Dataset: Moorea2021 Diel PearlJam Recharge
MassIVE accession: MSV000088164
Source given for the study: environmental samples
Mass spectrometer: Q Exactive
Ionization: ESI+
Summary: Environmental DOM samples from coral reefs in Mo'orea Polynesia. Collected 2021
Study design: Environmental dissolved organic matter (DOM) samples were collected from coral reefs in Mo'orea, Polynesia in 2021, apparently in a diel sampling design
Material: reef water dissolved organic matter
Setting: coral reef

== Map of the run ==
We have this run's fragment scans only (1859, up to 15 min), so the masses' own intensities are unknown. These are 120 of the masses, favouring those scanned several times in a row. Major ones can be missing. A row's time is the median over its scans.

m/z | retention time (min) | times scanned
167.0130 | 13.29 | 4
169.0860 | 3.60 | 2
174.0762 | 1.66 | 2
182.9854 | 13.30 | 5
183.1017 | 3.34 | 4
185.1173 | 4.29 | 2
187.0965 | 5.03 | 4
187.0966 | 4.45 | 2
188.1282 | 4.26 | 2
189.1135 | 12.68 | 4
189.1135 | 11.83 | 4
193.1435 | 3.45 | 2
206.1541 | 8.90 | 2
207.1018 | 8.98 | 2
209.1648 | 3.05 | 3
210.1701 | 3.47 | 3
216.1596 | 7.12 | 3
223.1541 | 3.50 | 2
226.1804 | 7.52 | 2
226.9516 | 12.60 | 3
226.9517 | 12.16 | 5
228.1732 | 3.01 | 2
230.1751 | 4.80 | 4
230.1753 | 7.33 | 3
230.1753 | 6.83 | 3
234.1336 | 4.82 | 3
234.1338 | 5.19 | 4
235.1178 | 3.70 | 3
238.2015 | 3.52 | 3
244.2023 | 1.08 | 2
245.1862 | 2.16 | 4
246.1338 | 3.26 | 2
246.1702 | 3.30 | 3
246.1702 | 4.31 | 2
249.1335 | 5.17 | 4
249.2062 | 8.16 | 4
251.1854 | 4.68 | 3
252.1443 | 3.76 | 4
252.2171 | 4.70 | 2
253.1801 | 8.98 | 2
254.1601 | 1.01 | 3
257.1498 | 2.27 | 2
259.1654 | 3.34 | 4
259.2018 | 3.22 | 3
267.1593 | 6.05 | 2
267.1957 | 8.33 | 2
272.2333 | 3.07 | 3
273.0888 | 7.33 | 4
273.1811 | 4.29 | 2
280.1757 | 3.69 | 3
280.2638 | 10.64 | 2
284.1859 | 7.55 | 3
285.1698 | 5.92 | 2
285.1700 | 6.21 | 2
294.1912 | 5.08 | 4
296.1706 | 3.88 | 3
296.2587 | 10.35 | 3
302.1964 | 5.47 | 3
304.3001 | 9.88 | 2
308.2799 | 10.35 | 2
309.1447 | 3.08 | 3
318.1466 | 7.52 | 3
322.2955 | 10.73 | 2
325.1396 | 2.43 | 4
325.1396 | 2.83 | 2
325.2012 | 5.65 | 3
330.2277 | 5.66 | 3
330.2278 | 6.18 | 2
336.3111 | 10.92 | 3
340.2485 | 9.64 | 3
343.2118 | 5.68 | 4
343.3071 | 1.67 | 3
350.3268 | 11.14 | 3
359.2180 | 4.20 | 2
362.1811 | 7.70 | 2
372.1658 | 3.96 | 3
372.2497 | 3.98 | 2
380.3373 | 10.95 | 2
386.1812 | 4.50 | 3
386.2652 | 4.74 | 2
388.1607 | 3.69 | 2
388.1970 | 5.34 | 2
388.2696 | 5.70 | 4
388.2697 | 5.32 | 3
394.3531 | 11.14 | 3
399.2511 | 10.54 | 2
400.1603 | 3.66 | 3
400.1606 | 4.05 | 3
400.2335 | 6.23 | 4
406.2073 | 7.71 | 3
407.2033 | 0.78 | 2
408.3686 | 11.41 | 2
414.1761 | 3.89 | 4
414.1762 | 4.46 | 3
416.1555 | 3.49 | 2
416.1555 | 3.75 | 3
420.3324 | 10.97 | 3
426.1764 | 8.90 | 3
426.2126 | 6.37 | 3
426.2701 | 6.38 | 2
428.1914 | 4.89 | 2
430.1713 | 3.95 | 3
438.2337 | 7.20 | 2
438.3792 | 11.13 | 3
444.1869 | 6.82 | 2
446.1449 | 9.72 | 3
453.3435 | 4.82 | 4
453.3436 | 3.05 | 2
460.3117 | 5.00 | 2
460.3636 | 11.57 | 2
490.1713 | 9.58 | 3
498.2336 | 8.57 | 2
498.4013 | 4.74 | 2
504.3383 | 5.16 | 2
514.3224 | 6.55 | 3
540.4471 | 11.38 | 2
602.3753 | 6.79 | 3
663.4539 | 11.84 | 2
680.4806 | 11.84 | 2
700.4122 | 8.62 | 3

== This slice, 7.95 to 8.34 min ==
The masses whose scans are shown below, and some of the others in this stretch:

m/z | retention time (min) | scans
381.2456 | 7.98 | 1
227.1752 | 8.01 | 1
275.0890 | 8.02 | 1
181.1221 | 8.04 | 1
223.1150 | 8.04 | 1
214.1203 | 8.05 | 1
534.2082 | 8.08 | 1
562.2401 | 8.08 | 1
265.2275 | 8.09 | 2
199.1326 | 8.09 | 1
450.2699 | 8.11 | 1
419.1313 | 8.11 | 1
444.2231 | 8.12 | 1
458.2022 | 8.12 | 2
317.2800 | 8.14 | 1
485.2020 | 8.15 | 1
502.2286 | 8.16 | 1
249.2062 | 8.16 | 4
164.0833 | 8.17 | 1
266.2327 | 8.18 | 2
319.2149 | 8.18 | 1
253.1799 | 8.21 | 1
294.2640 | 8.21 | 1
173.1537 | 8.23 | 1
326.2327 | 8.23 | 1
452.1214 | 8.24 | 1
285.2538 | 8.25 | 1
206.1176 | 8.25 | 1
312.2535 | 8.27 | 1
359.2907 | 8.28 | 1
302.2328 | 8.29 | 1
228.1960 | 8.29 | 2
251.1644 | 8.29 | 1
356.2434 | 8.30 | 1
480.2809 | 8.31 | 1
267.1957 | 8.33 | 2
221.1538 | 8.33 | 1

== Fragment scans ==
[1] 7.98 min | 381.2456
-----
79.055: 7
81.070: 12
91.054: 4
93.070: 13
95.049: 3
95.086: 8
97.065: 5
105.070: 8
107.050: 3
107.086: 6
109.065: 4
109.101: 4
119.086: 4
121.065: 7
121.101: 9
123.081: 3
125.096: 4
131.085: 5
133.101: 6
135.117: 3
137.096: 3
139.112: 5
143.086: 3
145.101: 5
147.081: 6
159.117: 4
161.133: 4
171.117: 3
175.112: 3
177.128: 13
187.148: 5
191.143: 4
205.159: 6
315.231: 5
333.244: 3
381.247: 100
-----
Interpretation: By mass alone: 171.117 C13H15+, 161.133 C12H17+, 159.117 C12H15+, 145.101 C11H13+, 143.086 C11H11+, 139.112 C9H15O+, 137.096 C9H13O+, 135.117 C10H15+, 133.101 C10H13+, 131.085 C10H11+, 123.081 C8H11O+, 121.101 C9H13+, 119.086 C9H11+, 109.101 C8H13+, 109.065 C7H9O+, 107.086 C8H11+, 107.050 C7H7O+, 105.070 C8H9+, 97.065 C6H9O+, 95.086 C7H11+, 95.049 C6H7O+, 93.070 C7H9+, 91.054 C7H7+, 81.070 C6H9+, 79.055 C6H7+. Tentative formulas, best first: C22H37O3S+ 0.43.

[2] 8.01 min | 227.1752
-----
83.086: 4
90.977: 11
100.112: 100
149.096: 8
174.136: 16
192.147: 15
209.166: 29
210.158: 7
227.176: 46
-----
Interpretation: Tentatively 1,8-diazacyclotetradecane-2,7-dione, O=C1CCCCC(=O)NCCCCCCN1 (C12H22N2O2, [M+H]+).
Candidates for C12H22N2O2 [M+H]+, with the chance of each: 0.61 1,8-diazacyclotetradecane-2,7-dione, O=C1CCCCC(=O)NCCCCCCN1; 0.39 none of these
Assigned peaks: 83.086 C6H11+; 100.112 C6H14N+; 149.096 C10H13O+; 227.176 C12H23N2O2+ precursor

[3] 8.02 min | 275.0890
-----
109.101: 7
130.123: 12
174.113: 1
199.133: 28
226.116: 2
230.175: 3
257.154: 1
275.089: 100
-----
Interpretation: Composition C13H16NaO5+; not identified further. This ion alone may not settle the call.

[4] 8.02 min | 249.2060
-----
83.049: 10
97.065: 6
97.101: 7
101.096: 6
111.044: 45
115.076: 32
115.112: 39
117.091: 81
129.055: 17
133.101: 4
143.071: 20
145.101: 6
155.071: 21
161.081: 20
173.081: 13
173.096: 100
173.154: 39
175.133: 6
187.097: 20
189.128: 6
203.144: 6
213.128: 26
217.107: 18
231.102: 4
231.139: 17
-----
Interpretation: Ion C13H29O4+, likely [M+H]+ of C13H28O4; structure open.

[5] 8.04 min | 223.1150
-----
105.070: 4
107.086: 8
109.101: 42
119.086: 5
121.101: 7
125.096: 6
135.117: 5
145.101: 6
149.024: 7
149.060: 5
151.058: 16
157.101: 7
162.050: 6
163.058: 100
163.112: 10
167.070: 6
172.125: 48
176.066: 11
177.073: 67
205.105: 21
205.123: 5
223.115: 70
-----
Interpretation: Ion C13H19OS+, likely [M+H]+ of C13H18OS; structure open. Likely class: Thiophenols.
Assigned peaks: 105.070 C8H9+; 107.086 C8H11+; 109.101 C8H13+; 119.086 C9H11+; 121.101 C9H13+; 125.096 C8H13O+; 135.117 C10H15+; 145.101 C11H13+; 151.058 C9H11S+; 157.101 C12H13+; 163.058 C10H11S+; 163.112 C11H15O+; 172.125 C13H16+•; 176.066 C11H12S+•; 177.073 C11H13S+; 205.105 C13H17S+; 223.115 C13H19OS+ precursor

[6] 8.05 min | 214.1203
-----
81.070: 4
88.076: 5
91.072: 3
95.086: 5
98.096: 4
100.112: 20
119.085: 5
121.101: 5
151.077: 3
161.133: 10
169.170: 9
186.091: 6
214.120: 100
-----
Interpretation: Best ion formula, uncertain: C12H17NNaO+. This scan alone may not settle the call.
Assigned peaks: 81.070 C6H9+; 88.076 C4H10NO+; 95.086 C7H11+; 98.096 C6H12N+; 100.112 C6H14N+; 119.085 C9H11+; 121.101 C9H13+; 161.133 C12H17+; 214.120 C12H17NNaO+ precursor

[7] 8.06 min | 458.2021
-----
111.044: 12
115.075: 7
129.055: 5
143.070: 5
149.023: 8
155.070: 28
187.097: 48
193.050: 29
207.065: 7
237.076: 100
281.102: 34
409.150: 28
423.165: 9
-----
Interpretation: Ion C21H32NO10+, likely [M+NH4]+ of C21H28O10; structure open.
Assigned peaks: 111.044 C6H7O2+; 115.075 C6H11O2+; 129.055 C6H9O3+; 143.070 C7H11O3+; 149.023 C8H5O3+; 155.070 C8H11O3+; 187.097 C9H15O4+; 193.050 C10H9O4+; 207.065 C11H11O4+; 237.076 C12H13O5+; 281.102 C14H17O6+; 409.150 C20H25O9+; 423.165 C21H27O9+

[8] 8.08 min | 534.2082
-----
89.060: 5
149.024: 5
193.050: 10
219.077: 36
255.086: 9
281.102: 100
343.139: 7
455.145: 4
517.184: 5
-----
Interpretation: Best ion formula, uncertain: C25H32N3O10+.
Assigned peaks: 89.060 C4H9O2+; 149.024 C8H5O3+; 193.050 C10H9O4+; 219.077 C11H11N2O3+; 255.086 C12H15O6+; 281.102 C14H17O6+; 343.139 C16H23O8+; 455.145 C23H23N2O8+; 517.184 C25H29N2O10+

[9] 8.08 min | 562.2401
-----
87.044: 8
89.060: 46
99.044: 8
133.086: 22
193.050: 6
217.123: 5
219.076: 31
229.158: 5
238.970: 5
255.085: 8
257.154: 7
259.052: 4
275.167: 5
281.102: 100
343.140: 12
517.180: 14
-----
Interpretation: Neutral losses: C2H7N to 517.180. By mass alone: 133.086 C6H13O3+, 89.060 C4H9O2+, 87.044 C4H7O2+. Tentative formulas, best first: C27H36N3O10+ 0.09.

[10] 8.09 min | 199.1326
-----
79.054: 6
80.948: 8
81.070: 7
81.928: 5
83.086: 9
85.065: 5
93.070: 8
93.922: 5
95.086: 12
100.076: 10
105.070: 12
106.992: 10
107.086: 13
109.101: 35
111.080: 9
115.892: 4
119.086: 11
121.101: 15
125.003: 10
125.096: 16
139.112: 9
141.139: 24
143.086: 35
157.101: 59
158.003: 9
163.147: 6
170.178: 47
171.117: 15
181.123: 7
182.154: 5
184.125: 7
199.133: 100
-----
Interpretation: Composition C11H19O3+; not identified further.

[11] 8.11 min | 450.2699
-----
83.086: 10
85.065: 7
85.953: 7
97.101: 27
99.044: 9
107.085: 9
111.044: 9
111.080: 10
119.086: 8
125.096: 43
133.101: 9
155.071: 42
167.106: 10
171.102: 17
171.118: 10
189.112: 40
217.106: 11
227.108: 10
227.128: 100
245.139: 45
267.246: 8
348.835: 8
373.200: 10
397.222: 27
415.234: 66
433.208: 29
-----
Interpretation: Best ion formula, uncertain: C21H40NO9+.
Assigned peaks: 83.086 C6H11+; 85.065 C5H9O+; 97.101 C7H13+; 99.044 C5H7O2+; 107.085 C8H11+; 111.044 C6H7O2+; 111.080 C7H11O+; 119.086 C9H11+; 125.096 C8H13O+; 133.101 C10H13+; 155.071 C8H11O3+; 167.106 C10H15O2+; 171.102 C9H15O3+; 171.118 C13H15+; 189.112 C9H17O4+; 217.106 C10H17O5+; 227.108 C15H15O2+; 227.128 C12H19O4+; 245.139 C12H21O5+; 397.222 C21H33O7+; 415.234 C21H35O8+

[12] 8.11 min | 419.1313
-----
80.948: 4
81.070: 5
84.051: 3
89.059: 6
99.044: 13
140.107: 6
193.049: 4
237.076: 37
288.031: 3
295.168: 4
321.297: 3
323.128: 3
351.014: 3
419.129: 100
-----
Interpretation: Best ion formula, uncertain: C19H24NaO9+. This ion alone may not settle the call.
Assigned peaks: 81.070 C6H9+; 89.059 C4H9O2+; 99.044 C5H7O2+; 237.076 C12H13O5+; 419.129 C19H24NaO9+ precursor

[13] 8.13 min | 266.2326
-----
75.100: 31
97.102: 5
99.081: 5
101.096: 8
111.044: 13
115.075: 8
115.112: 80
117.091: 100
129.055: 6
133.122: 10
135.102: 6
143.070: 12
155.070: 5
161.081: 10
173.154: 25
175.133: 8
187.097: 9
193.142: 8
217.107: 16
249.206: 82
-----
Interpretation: Appears at about the same time as scan 4, and together they fit one molecule, C13H28O4, as [M+H]+ there and [M+NH4]+ here. [M+NH4]+ of C13H28O4; a weak lead is Tri(propylene glycol) butyl ether, CCCCOCC(C)OCC(C)OCC(C)O or something close to it. Likely class: Organooxygen compounds.
Assigned peaks: 97.102 C7H13+; 99.081 C6H11O+; 101.096 C6H13O+; 115.075 C6H11O2+; 115.112 C7H15O+; 117.091 C6H13O2+; 133.122 C7H17O2+; 135.102 C6H15O3+; 173.154 C10H21O2+; 249.206 C13H29O4+

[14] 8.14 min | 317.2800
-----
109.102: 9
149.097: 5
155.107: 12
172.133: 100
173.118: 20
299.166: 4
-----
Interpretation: Tentative formulas, best first: C17H37N2O3+ 0.81. Top candidate: [M+H]+ of C17H36N2O3. If C17H37N2O3+: assigned product ions: 173.118 C9H17O3+, 172.133 C9H18NO2+, 155.107 C9H15O2+, 149.097 C10H13O+, 109.102 C8H13+.

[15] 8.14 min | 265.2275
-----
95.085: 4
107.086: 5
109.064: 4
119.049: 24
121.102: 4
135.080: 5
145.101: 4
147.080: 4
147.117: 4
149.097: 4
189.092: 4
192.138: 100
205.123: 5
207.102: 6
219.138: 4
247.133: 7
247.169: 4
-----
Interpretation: Tentative formulas, best first: C16H29N2O+ 0.39.

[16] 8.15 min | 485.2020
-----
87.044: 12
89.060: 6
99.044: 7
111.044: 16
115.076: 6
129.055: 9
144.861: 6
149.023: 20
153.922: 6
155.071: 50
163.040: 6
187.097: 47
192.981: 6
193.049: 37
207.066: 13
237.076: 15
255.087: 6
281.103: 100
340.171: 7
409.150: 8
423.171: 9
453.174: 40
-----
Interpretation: Ion C23H33O11+, likely [M+H]+ of C23H32O11; structure open.
Assigned peaks: 87.044 C4H7O2+; 89.060 C4H9O2+; 99.044 C5H7O2+; 111.044 C6H7O2+; 115.076 C6H11O2+; 129.055 C6H9O3+; 149.023 C8H5O3+; 155.071 C8H11O3+; 187.097 C9H15O4+; 193.049 C10H9O4+; 207.066 C11H11O4+; 237.076 C12H13O5+; 255.087 C12H15O6+; 281.103 C14H17O6+; 409.150 C20H25O9+; 453.174 C22H29O10+

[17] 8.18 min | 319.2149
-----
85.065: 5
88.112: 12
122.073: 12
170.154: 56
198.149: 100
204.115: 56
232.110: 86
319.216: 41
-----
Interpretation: By mass alone: 88.112 C5H14N+. Tentative formulas, best first: C16H32ClN2O2+ 0.09.

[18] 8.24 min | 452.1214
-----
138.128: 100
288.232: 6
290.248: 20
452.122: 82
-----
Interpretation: By mass alone: 138.128 C9H16N+. Tentative formulas, best first: C20H22NO11+ 0.15.

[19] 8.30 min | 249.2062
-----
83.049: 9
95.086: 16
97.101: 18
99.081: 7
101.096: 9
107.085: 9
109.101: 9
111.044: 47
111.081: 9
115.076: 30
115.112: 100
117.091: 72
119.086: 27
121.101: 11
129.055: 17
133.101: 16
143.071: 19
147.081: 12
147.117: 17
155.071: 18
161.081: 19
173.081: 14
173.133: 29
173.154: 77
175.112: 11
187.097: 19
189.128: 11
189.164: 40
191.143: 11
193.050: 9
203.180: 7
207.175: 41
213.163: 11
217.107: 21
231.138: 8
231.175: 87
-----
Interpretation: Comes out with scan 13, and together they fit one molecule, C13H28O4, as [M+NH4]+ there and [M+H]+ here. So this ion is probably C13H29O4+.

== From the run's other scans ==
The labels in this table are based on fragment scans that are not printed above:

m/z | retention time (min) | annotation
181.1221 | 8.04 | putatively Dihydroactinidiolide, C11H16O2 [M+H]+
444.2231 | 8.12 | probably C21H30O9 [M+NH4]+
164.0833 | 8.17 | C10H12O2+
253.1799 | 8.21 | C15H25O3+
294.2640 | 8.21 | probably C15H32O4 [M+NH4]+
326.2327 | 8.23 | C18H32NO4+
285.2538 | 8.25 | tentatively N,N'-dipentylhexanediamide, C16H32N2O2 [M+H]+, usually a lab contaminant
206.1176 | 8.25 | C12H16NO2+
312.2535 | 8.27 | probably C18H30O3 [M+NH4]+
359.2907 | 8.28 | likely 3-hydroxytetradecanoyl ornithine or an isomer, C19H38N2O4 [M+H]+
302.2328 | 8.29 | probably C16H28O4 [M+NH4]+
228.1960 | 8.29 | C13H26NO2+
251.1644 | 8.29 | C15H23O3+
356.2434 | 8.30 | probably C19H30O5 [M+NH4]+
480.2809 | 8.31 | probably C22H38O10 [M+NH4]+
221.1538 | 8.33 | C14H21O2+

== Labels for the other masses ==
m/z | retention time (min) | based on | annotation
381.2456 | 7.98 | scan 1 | no label
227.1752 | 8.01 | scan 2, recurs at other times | tentatively 1,8-diazacyclotetradecane-2,7-dione, C12H22N2O2 [M+H]+, usually a lab contaminant (perhaps background, or a peak's tail)
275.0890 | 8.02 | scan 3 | probably C13H16NaO5+
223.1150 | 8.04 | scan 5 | probably C13H18OS [M+H]+
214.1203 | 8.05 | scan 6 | tentatively C12H17NNaO+
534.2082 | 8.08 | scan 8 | tentatively C25H32N3O10+
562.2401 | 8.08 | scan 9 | no label
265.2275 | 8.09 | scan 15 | no label
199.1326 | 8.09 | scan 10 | probably C11H19O3+
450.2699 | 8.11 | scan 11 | tentatively C21H40NO9+
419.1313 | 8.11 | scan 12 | tentatively C19H24NaO9+
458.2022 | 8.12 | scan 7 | probably C21H28O10 [M+NH4]+
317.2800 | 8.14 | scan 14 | no label
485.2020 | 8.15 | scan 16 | probably C23H32O11 [M+H]+
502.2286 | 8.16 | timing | probably [M+NH4]+ of the molecule that gives 485.2020 (C23H32O11)
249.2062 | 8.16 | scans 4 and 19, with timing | probably [M+H]+ of the molecule that gives 266.2327 (tentatively Tri(propylene glycol) butyl ether or an isomer), usually a lab contaminant
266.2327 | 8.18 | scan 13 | tentatively Tri(propylene glycol) butyl ether or an isomer, C13H28O4 [M+NH4]+, usually a lab contaminant
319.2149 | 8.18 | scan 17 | no label
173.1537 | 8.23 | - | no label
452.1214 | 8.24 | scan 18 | no label
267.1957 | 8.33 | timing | probably [M+H-H2O]+ of the molecule that gives 302.2328 (C16H28O4)

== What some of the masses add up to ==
- At 8.15 min, 2 masses probably come from one molecule, C23H32O11: 485.2020 [M+H]+ and 502.2286 [M+NH4]+.
- At 8.18 min, 2 masses probably come from one molecule, tentatively Tri(propylene glycol) butyl ether or an isomer (C13H28O4), usually a lab contaminant: 266.2327 [M+NH4]+ and 249.2062 [M+H]+.
- At 8.29 min, 2 masses probably come from one molecule, C16H28O4: 302.2328 [M+NH4]+ and 267.1957 [M+H-H2O]+.